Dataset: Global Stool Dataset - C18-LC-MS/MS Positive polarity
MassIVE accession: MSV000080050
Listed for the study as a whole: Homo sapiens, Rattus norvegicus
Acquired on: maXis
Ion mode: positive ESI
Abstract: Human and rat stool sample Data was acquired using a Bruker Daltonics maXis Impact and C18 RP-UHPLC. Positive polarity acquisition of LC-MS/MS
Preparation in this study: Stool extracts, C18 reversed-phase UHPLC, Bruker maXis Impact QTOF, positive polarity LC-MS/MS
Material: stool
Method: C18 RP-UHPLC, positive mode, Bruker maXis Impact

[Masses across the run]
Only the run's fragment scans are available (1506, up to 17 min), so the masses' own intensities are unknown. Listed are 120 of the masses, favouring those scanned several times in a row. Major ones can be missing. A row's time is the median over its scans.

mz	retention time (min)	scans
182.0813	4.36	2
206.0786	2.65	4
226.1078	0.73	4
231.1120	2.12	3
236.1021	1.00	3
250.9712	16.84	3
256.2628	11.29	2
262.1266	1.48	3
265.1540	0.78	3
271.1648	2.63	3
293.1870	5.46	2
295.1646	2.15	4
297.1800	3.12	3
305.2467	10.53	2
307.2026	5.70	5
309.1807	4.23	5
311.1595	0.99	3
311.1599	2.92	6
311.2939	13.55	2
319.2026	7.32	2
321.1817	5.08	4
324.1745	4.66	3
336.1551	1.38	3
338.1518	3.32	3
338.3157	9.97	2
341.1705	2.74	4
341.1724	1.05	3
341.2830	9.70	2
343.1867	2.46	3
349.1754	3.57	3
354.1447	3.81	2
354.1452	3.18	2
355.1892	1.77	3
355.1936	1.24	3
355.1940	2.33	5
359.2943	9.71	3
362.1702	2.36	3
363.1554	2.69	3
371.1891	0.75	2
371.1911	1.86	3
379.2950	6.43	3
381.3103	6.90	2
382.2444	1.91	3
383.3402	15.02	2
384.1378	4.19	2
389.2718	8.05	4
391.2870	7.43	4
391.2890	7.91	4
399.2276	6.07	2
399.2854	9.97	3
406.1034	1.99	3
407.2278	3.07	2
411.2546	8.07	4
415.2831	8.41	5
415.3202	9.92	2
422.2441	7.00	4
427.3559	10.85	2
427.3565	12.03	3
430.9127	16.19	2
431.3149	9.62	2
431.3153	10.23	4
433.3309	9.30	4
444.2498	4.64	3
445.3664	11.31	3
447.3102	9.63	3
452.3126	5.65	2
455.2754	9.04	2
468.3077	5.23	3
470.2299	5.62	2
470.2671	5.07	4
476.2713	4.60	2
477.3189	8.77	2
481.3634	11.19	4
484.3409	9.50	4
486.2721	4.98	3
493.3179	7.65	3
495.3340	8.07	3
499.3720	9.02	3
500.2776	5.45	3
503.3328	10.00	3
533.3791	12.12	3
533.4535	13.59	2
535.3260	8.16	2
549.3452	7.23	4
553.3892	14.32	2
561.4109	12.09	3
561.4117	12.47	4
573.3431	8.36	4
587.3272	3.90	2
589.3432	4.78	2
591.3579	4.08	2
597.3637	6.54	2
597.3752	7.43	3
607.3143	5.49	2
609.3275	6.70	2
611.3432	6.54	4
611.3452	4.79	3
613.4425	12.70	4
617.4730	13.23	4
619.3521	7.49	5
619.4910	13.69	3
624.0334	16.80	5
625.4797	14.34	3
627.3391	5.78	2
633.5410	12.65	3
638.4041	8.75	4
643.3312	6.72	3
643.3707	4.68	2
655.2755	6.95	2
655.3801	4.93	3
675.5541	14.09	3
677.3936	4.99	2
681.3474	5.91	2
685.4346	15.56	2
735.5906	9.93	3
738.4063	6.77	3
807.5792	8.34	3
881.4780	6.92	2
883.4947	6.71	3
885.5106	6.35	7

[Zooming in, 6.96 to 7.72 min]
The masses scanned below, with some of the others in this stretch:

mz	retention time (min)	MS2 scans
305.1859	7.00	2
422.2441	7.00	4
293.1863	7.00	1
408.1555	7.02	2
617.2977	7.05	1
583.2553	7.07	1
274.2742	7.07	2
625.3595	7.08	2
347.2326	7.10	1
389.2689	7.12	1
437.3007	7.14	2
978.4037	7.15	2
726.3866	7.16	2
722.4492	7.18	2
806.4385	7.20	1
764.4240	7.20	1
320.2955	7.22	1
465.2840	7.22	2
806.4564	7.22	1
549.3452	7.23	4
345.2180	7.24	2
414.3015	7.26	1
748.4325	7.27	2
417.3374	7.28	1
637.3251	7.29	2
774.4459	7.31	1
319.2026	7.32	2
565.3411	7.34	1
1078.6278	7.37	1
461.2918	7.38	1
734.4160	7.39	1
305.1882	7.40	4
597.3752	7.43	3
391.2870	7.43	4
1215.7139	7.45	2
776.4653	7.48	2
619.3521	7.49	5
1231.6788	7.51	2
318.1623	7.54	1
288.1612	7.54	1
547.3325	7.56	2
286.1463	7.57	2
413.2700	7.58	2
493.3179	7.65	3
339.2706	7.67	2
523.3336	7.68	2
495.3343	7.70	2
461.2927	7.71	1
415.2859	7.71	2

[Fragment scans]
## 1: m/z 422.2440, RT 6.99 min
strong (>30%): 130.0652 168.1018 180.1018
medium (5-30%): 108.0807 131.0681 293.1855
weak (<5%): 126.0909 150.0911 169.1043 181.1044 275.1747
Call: C25H32N3O3+; most likely C25H31N3O3 as [M+H]+. No structure assigned. Estimated probability 0.90.
Peak assignments: 293.1855 C16H25N2O3+ loss of C9H7N | 168.1018 C9H14NO2+ | 130.0652 C9H8N+ | 108.0807 C7H10N+

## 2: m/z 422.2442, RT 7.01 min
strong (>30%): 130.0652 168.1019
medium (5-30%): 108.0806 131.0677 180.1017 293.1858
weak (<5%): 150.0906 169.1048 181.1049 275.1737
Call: C25H32N3O3+; most likely C25H31N3O3 as [M+H]+. No structure assigned. Estimated probability 0.90.
Peak assignments: 293.1858 C16H25N2O3+ loss of C9H7N | 168.1019 C9H14NO2+ | 130.0652 C9H8N+ | 108.0806 C7H10N+

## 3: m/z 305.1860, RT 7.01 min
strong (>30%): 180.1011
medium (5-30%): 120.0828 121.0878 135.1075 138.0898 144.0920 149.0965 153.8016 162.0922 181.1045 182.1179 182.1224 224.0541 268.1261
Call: C17H25N2O3+; most likely C17H24N2O3 as [M+H]+. No structure assigned. This scan alone may not settle the call. Estimated probability 0.90.
Peak assignments: 182.1179 C10H16NO2+ loss of C7H9NO | 162.0922 C10H12NO+ loss of C7H13NO2 | 149.0965 C10H13O+ loss of C7H12N2O2 | 138.0898 C8H12NO+ loss of C9H13NO2

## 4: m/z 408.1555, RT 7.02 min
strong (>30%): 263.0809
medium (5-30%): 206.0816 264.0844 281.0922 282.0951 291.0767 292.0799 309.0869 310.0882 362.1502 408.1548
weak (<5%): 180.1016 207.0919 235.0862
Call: C22H22N3O5+; most likely C22H21N3O5 as [M+H]+. No structure assigned. Estimated probability 0.90.
Structure candidates for C22H21N3O5 [M+H]+, most likely first: CC(C)C(NC(=O)c1cc2c([nH]c3ccccc32)c(-c2ccc(CO)o2)n1)C(=O)O (in silico), p=0.23 | not listed, p=0.77
Peak assignments: 408.1548 C22H22N3O5+ (precursor) | 362.1502 C21H20N3O3+ loss of CH2O2 | 309.0869 C17H13N2O4+ loss of C5H9NO | 291.0767 C17H11N2O3+ loss of C5H11NO2 | 281.0922 C16H13N2O3+ loss of C6H9NO2 | 263.0809 C16H11N2O2+ loss of C6H11NO3 | 206.0816 C11H12NO3+

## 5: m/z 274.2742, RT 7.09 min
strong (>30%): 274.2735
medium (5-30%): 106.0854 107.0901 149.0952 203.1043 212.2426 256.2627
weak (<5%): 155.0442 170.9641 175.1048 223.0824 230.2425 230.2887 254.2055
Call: Best ion formula, uncertain: C16H36NO2+.

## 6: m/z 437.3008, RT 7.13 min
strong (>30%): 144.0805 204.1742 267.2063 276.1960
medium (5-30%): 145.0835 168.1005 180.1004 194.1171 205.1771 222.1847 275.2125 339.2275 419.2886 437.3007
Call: C24H41N2O5+; most likely C24H40N2O5 as [M+H]+. No structure assigned. Estimated probability 0.80.
Peak assignments: 437.3007 C24H41N2O5+ (precursor) | 419.2886 C24H39N2O4+ loss of H2O | 339.2275 C18H31N2O4+ loss of C6H10O | 276.1960 C17H26NO2+ loss of C7H15NO3 | 275.2125 C17H27N2O+ loss of C7H14O4 | 267.2063 C15H27N2O2+ loss of C9H14O3 | 222.1847 C14H24NO+ | 204.1742 C14H22N+ | 194.1171 C11H16NO2+ | 168.1005 C9H14NO2+ | 144.0805 C10H10N+

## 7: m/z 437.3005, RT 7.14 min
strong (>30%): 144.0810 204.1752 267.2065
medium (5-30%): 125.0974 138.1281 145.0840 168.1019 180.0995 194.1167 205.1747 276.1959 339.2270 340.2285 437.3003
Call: C24H41N2O5+; most likely C24H40N2O5 as [M+H]+. No structure assigned. Estimated probability 0.80.
Peak assignments: 437.3003 C24H41N2O5+ (precursor) | 339.2270 C18H31N2O4+ loss of C6H10O | 276.1959 C17H26NO2+ loss of C7H15NO3 | 267.2065 C15H27N2O2+ loss of C9H14O3 | 204.1752 C14H22N+ | 194.1167 C11H16NO2+ | 168.1019 C9H14NO2+ | 144.0810 C10H10N+ | 138.1281 C9H16N+ | 125.0974 C8H13O+

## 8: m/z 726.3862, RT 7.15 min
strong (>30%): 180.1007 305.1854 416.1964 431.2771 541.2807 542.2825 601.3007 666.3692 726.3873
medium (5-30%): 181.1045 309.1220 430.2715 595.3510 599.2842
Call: Best ion formula, uncertain: C41H52N5O7+. Estimated probability 0.53.
Peak assignments: 726.3873 C41H52N5O7+ (precursor) | 666.3692 C39H48N5O5+ loss of C2H4O2 | 541.2807 C32H37N4O4+ loss of C9H15NO3 | 309.1220 C18H17N2O3+ | 305.1854 C17H25N2O3+

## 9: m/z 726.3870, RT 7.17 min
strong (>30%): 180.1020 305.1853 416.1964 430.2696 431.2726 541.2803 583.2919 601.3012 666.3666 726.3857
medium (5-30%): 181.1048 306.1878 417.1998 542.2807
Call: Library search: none. Formula candidates: C37H60NO11S+ 0.13. Neutral losses: C2H4O2 to 666.3666.

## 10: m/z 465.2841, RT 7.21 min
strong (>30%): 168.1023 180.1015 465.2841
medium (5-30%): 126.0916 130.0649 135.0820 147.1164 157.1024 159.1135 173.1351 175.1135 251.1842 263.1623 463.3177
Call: Best ion formula, uncertain: C26H41O7+. This scan alone may not settle the call.

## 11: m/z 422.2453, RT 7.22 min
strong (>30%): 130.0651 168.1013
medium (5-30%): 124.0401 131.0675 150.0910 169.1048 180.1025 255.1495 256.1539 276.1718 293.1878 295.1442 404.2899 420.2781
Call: Best ion formula, uncertain: C25H32N3O3+. Estimated probability 0.59.
Peak assignments: 295.1442 C18H19N2O2+ loss of C7H13NO | 255.1495 C16H19N2O+ loss of C9H13NO2 | 168.1013 C9H14NO2+ | 150.0910 C9H12NO+ | 130.0651 C9H8N+ | 124.0401 C6H6NO2+

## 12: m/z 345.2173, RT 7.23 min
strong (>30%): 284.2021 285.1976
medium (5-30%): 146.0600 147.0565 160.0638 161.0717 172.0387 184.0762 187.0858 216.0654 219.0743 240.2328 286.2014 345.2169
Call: C20H29N2O3+; most likely C20H28N2O3 as [M+H]+. No structure assigned. Estimated probability 0.82.
Peak assignments: 345.2169 C20H29N2O3+ (precursor) | 285.1976 C18H25N2O+ loss of C2H4O2 | 284.2021 C19H26NO+ loss of CH3NO2 | 219.0743 C11H11N2O3+ loss of C9H18 | 216.0654 C12H10NO3+ loss of C8H19N | 187.0858 C11H11N2O+ loss of C9H18O2 | 184.0762 C12H10NO+ loss of C8H19NO2 | 172.0387 C10H6NO2+ loss of C10H23NO | 161.0717 C9H9N2O+ loss of C11H20O2 | 147.0565 C8H7N2O+ loss of C12H22O2 | 146.0600 C9H8NO+ loss of C11H21NO2

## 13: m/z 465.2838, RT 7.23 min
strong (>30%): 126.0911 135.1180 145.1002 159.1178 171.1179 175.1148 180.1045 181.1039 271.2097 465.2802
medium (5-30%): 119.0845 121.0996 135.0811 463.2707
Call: Best ion formula, uncertain: C26H41O7+. This scan alone may not settle the call.

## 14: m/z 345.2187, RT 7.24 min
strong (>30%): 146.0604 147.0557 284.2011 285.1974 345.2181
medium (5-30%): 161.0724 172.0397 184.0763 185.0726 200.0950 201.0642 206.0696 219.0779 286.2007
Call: C20H29N2O3+; most likely C20H28N2O3 as [M+H]+. No structure assigned. Estimated probability 0.82.
Peak assignments: 345.2181 C20H29N2O3+ (precursor) | 285.1974 C18H25N2O+ loss of C2H4O2 | 284.2011 C19H26NO+ loss of CH3NO2 | 219.0779 C11H11N2O3+ loss of C9H18 | 201.0642 C11H9N2O2+ loss of C9H20O | 184.0763 C12H10NO+ loss of C8H19NO2 | 172.0397 C10H6NO2+ loss of C10H23NO | 147.0557 C8H7N2O+ loss of C12H22O2 | 146.0604 C9H8NO+ loss of C11H21NO2

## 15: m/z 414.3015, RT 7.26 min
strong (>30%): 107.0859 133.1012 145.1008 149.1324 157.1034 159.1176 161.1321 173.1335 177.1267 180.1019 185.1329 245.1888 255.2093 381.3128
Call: Best ion formula, uncertain: C26H40NO3+. Estimated probability 0.80.
Peak assignments: 255.2093 C19H27+ loss of C7H13NO3 | 245.1888 C17H25O+ loss of C9H15NO2 | 185.1329 C14H17+ | 177.1267 C12H17O+ | 173.1335 C13H17+ | 161.1321 C12H17+ | 159.1176 C12H15+ | 149.1324 C11H17+ | 145.1008 C11H13+ | 133.1012 C10H13+ | 107.0859 C8H11+

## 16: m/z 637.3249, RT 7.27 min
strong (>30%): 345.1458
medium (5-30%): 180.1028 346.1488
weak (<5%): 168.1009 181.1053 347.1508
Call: Best ion formula, uncertain: C34H45N4O8+. Estimated probability 0.64.

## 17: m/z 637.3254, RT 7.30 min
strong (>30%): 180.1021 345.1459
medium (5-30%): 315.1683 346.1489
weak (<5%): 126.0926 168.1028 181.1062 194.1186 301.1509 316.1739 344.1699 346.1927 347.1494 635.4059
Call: Best ion formula, uncertain: C34H45N4O8+. Estimated probability 0.64.
Peak assignments: 194.1186 C11H16NO2+ | 168.1028 C9H14NO2+

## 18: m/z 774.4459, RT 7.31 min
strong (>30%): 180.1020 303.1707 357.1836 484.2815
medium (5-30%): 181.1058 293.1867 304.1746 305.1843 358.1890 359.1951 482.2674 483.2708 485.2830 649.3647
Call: Best ion formula, uncertain: C43H60N5O8+. Estimated probability 0.60.
Peak assignments: 303.1707 C17H23N2O3+

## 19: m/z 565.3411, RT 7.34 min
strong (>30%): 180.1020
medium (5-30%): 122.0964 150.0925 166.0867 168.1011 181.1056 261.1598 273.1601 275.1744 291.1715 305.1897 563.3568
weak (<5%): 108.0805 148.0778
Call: Best ion formula, uncertain: C32H45N4O5+. This scan alone may not settle the call. Estimated probability 0.69.
Peak assignments: 305.1897 C22H25O+ | 275.1744 C16H23N2O2+ | 273.1601 C16H21N2O2+ | 261.1598 C15H21N2O2+ | 168.1011 C9H14NO2+ | 166.0867 C9H12NO2+ | 150.0925 C9H12NO+ | 122.0964 C8H12N+ | 108.0805 C7H10N+

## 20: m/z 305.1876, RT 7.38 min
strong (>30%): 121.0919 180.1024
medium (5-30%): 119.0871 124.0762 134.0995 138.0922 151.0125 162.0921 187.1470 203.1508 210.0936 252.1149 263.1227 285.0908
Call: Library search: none. Formula: undetermined. Low-mass fragments fit 138.0922 C8H12NO+.

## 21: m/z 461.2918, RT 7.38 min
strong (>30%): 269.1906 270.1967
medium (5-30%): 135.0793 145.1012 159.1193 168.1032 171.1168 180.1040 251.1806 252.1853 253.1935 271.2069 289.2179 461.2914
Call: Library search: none. Formula: undetermined. Low-mass fragments fit 171.1168 C13H15+, 145.1012 C11H13+.

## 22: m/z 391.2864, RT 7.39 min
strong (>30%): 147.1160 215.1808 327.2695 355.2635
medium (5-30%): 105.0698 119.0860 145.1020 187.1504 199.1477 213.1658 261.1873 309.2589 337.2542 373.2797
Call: C24H38O4, seen as [M+H]+. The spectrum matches 12-Ketolithocholic acid, C12(C)CCC(O)CC1CCC1C2CC(=O)C2(C)C(C(C)CCC(=O)O)CCC12 (MSI level 2).
Peak assignments: 355.2635 C24H35O2+ loss of 2 H2O | 337.2542 C24H33O+ loss of 3 H2O | 327.2695 C23H35O+ loss of CH2O2 + H2O | 309.2589 C23H33+ | 215.1808 C16H23+ loss of C8H16O4 | 199.1477 C15H19+ loss of C9H20O4 | 147.1160 C11H15+ | 145.1020 C11H13+ | 119.0860 C9H11+ | 105.0698 C8H9+

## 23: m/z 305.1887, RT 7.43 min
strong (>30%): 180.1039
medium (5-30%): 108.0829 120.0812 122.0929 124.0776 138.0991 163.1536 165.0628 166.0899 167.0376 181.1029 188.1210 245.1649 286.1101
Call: Best ion formula, uncertain: C17H25N2O3+. This scan alone may not settle the call. Much of the strong signal is not assigned to this ion.

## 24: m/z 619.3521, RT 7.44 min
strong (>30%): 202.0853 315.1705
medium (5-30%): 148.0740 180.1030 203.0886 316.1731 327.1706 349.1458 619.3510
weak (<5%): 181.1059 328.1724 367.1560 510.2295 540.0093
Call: Tentatively Stercobilinogen, CCC1C(=O)NC(Cc2[nH]c(Cc3[nH]c(CC4NC(=O)C(C)C4CC)c(C)c3CCC(=O)O)c(CCC(=O)O)c2C)C1C (C33H48N4O6, [M+Na]+). This scan alone may not settle the call. Estimated probability 0.63.
Structure candidates for C33H48N4O6 [M+Na]+, most likely first: Stercobilinogen, CCC1C(=O)NC(Cc2[nH]c(Cc3[nH]c(CC4NC(=O)C(C)C4CC)c(C)c3CCC(=O)O)c(CCC(=O)O)c2C)C1C, p=0.63 | not listed, p=0.37

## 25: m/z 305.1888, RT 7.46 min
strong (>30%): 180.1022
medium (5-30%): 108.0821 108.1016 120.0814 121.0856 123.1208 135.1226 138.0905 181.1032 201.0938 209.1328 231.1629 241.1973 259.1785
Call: Best ion formula, uncertain: C17H25N2O3+. This scan alone may not settle the call. Estimated probability 0.61.
Peak assignments: 259.1785 C16H23N2O+ loss of CH2O2 | 209.1328 C16H17+ | 138.0905 C8H12NO+ loss of C9H13NO2 | 121.0856 C5H13O3+ loss of C12H12N2 | 120.0814 C8H10N+ loss of C9H15NO3 | 108.0821 C7H10N+ loss of C10H15NO3

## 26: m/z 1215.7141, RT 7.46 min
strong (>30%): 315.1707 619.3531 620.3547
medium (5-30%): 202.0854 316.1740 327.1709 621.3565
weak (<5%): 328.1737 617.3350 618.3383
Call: Comes out with scan 24, and the two masses fit one molecule, C33H48N4O6, as [M+Na]+ there and [2M+Na]+ here. So this ion is probably C66H96N8NaO12+.

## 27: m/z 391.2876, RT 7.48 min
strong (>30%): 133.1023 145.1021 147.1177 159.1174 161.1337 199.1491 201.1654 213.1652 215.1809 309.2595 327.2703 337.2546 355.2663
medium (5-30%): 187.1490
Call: Level 2: 12-Ketolithocholic acid | C24H38O4 | [M+H]+ | CC(CCC(=O)O)C1CCC2C3CCC4CC(O)CCC4(C)C3CC(=O)C12C Isomers are not excluded.
Peak assignments: 337.2546 C24H33O+ loss of 3 H2O | 327.2703 C23H35O+ loss of CH2O2 + H2O | 309.2595 C23H33+ | 215.1809 C16H23+ loss of C8H16O4 | 213.1652 C16H21+ loss of C8H18O4 | 201.1654 C15H21+ loss of C9H18O4 | 199.1491 C15H19+ loss of C9H20O4 | 187.1490 C14H19+ | 161.1337 C12H17+ | 159.1174 C12H15+ | 147.1177 C11H15+ | 145.1021 C11H13+ | 133.1023 C10H13+

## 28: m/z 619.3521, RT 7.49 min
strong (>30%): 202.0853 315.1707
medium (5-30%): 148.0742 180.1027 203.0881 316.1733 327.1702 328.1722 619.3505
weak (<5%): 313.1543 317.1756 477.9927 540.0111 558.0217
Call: [M+Na]+ of C33H48N4O6, probably Stercobilinogen, CCC1C(=O)NC(Cc2[nH]c(Cc3[nH]c(CC4NC(=O)C(C)C4CC)c(C)c3CCC(=O)O)c(CCC(=O)O)c2C)C1C. Estimated probability 0.71.
Structure candidates for C33H48N4O6 [M+Na]+, most likely first: Stercobilinogen, CCC1C(=O)NC(Cc2[nH]c(Cc3[nH]c(CC4NC(=O)C(C)C4CC)c(C)c3CCC(=O)O)c(CCC(=O)O)c2C)C1C, p=0.71 | not listed, p=0.29

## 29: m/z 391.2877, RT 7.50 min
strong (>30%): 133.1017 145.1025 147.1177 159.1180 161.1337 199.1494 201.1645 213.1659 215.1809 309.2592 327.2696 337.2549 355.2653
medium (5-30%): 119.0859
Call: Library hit: 12-Ketolithocholic acid; C24H38O4; [M+H]+; CC(CCC(=O)O)C1CCC2C3CCC4CC(O)CCC4(C)C3CC(=O)C12C. A positional isomer or stereoisomer could give the same spectrum.
Peak assignments: 355.2653 C24H35O2+ loss of 2 H2O | 337.2549 C24H33O+ loss of 3 H2O | 327.2696 C23H35O+ loss of CH2O2 + H2O | 309.2592 C23H33+ | 215.1809 C16H23+ loss of C8H16O4 | 201.1645 C15H21+ loss of C9H18O4 | 199.1494 C15H19+ loss of C9H20O4 | 161.1337 C12H17+ | 159.1180 C12H15+ | 147.1177 C11H15+ | 133.1017 C10H13+ | 119.0859 C9H11+

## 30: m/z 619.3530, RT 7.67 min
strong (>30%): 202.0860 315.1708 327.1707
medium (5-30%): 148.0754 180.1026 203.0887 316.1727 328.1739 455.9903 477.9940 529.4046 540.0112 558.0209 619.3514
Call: [M+Na]+ of C33H48N4O6, probably Stercobilinogen, CCC1C(=O)NC(Cc2[nH]c(Cc3[nH]c(CC4NC(=O)C(C)C4CC)c(C)c3CCC(=O)O)c(CCC(=O)O)c2C)C1C. Estimated probability 0.70.
Structure candidates for C33H48N4O6 [M+Na]+, most likely first: Stercobilinogen, CCC1C(=O)NC(Cc2[nH]c(Cc3[nH]c(CC4NC(=O)C(C)C4CC)c(C)c3CCC(=O)O)c(CCC(=O)O)c2C)C1C, p=0.70 | not listed, p=0.30
Peak assignments: 619.3514 C33H48N4NaO6+ (precursor) | 202.0860 C12H12NO2+ | 148.0754 C9H10NO+

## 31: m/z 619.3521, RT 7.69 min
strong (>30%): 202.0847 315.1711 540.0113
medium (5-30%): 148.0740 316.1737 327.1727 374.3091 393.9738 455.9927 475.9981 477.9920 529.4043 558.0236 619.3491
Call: Tentatively Stercobilinogen, CCC1C(=O)NC(Cc2[nH]c(Cc3[nH]c(CC4NC(=O)C(C)C4CC)c(C)c3CCC(=O)O)c(CCC(=O)O)c2C)C1C (C33H48N4O6, [M+Na]+). This scan alone may not settle the call. Estimated probability 0.51.
Structure candidates for C33H48N4O6 [M+Na]+, most likely first: Stercobilinogen, CCC1C(=O)NC(Cc2[nH]c(Cc3[nH]c(CC4NC(=O)C(C)C4CC)c(C)c3CCC(=O)O)c(CCC(=O)O)c2C)C1C, p=0.51 | not listed, p=0.49

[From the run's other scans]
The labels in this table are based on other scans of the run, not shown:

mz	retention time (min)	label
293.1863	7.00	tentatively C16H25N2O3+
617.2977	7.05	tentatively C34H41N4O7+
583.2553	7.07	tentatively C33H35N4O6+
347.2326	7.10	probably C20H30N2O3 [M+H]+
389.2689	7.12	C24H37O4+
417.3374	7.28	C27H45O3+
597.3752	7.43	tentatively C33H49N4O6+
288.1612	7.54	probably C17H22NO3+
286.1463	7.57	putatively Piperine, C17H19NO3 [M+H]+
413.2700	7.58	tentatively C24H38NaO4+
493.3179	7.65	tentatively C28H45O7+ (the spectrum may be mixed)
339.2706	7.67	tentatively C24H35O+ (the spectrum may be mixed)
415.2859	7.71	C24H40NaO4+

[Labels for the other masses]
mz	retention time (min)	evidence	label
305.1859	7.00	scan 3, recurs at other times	probably C17H24N2O3 [M+H]+ (perhaps background, or a peak's tail)
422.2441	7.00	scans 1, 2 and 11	probably C25H31N3O3 [M+H]+
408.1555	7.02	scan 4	probably C22H21N3O5 [M+H]+
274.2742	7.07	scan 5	tentatively C16H36NO2+
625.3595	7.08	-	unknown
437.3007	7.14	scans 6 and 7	probably C24H40N2O5 [M+H]+
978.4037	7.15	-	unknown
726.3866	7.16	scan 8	tentatively C41H52N5O7+
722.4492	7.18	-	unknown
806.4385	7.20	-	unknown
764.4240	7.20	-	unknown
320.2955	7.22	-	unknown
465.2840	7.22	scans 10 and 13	tentatively C26H41O7+
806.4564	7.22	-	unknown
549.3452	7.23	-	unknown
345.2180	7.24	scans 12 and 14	probably C20H28N2O3 [M+H]+
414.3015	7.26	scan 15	tentatively C26H40NO3+
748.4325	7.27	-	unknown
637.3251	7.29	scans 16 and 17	tentatively C34H45N4O8+
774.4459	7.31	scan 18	tentatively C43H60N5O8+
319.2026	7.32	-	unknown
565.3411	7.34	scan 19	tentatively C32H45N4O5+
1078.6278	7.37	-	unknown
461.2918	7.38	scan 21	unknown
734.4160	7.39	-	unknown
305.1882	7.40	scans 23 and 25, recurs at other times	tentatively C17H25N2O3+ (the spectrum may be mixed) (perhaps background, or a peak's tail)
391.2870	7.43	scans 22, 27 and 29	putatively 12-Ketolithocholic acid, C24H38O4 [M+H]+
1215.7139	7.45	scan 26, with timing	probably [2M+Na]+ of the molecule that gives 619.3521 (likely Stercobilinogen)
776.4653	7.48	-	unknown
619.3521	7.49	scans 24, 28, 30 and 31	likely Stercobilinogen, C33H48N4O6 [M+Na]+
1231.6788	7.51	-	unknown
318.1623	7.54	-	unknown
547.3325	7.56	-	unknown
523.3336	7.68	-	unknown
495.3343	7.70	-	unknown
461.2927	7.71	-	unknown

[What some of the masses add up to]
- At 7.49 min, 2 masses probably come from one molecule, likely Stercobilinogen (C33H48N4O6): 619.3521 [M+Na]+ and 1215.7139 [2M+Na]+.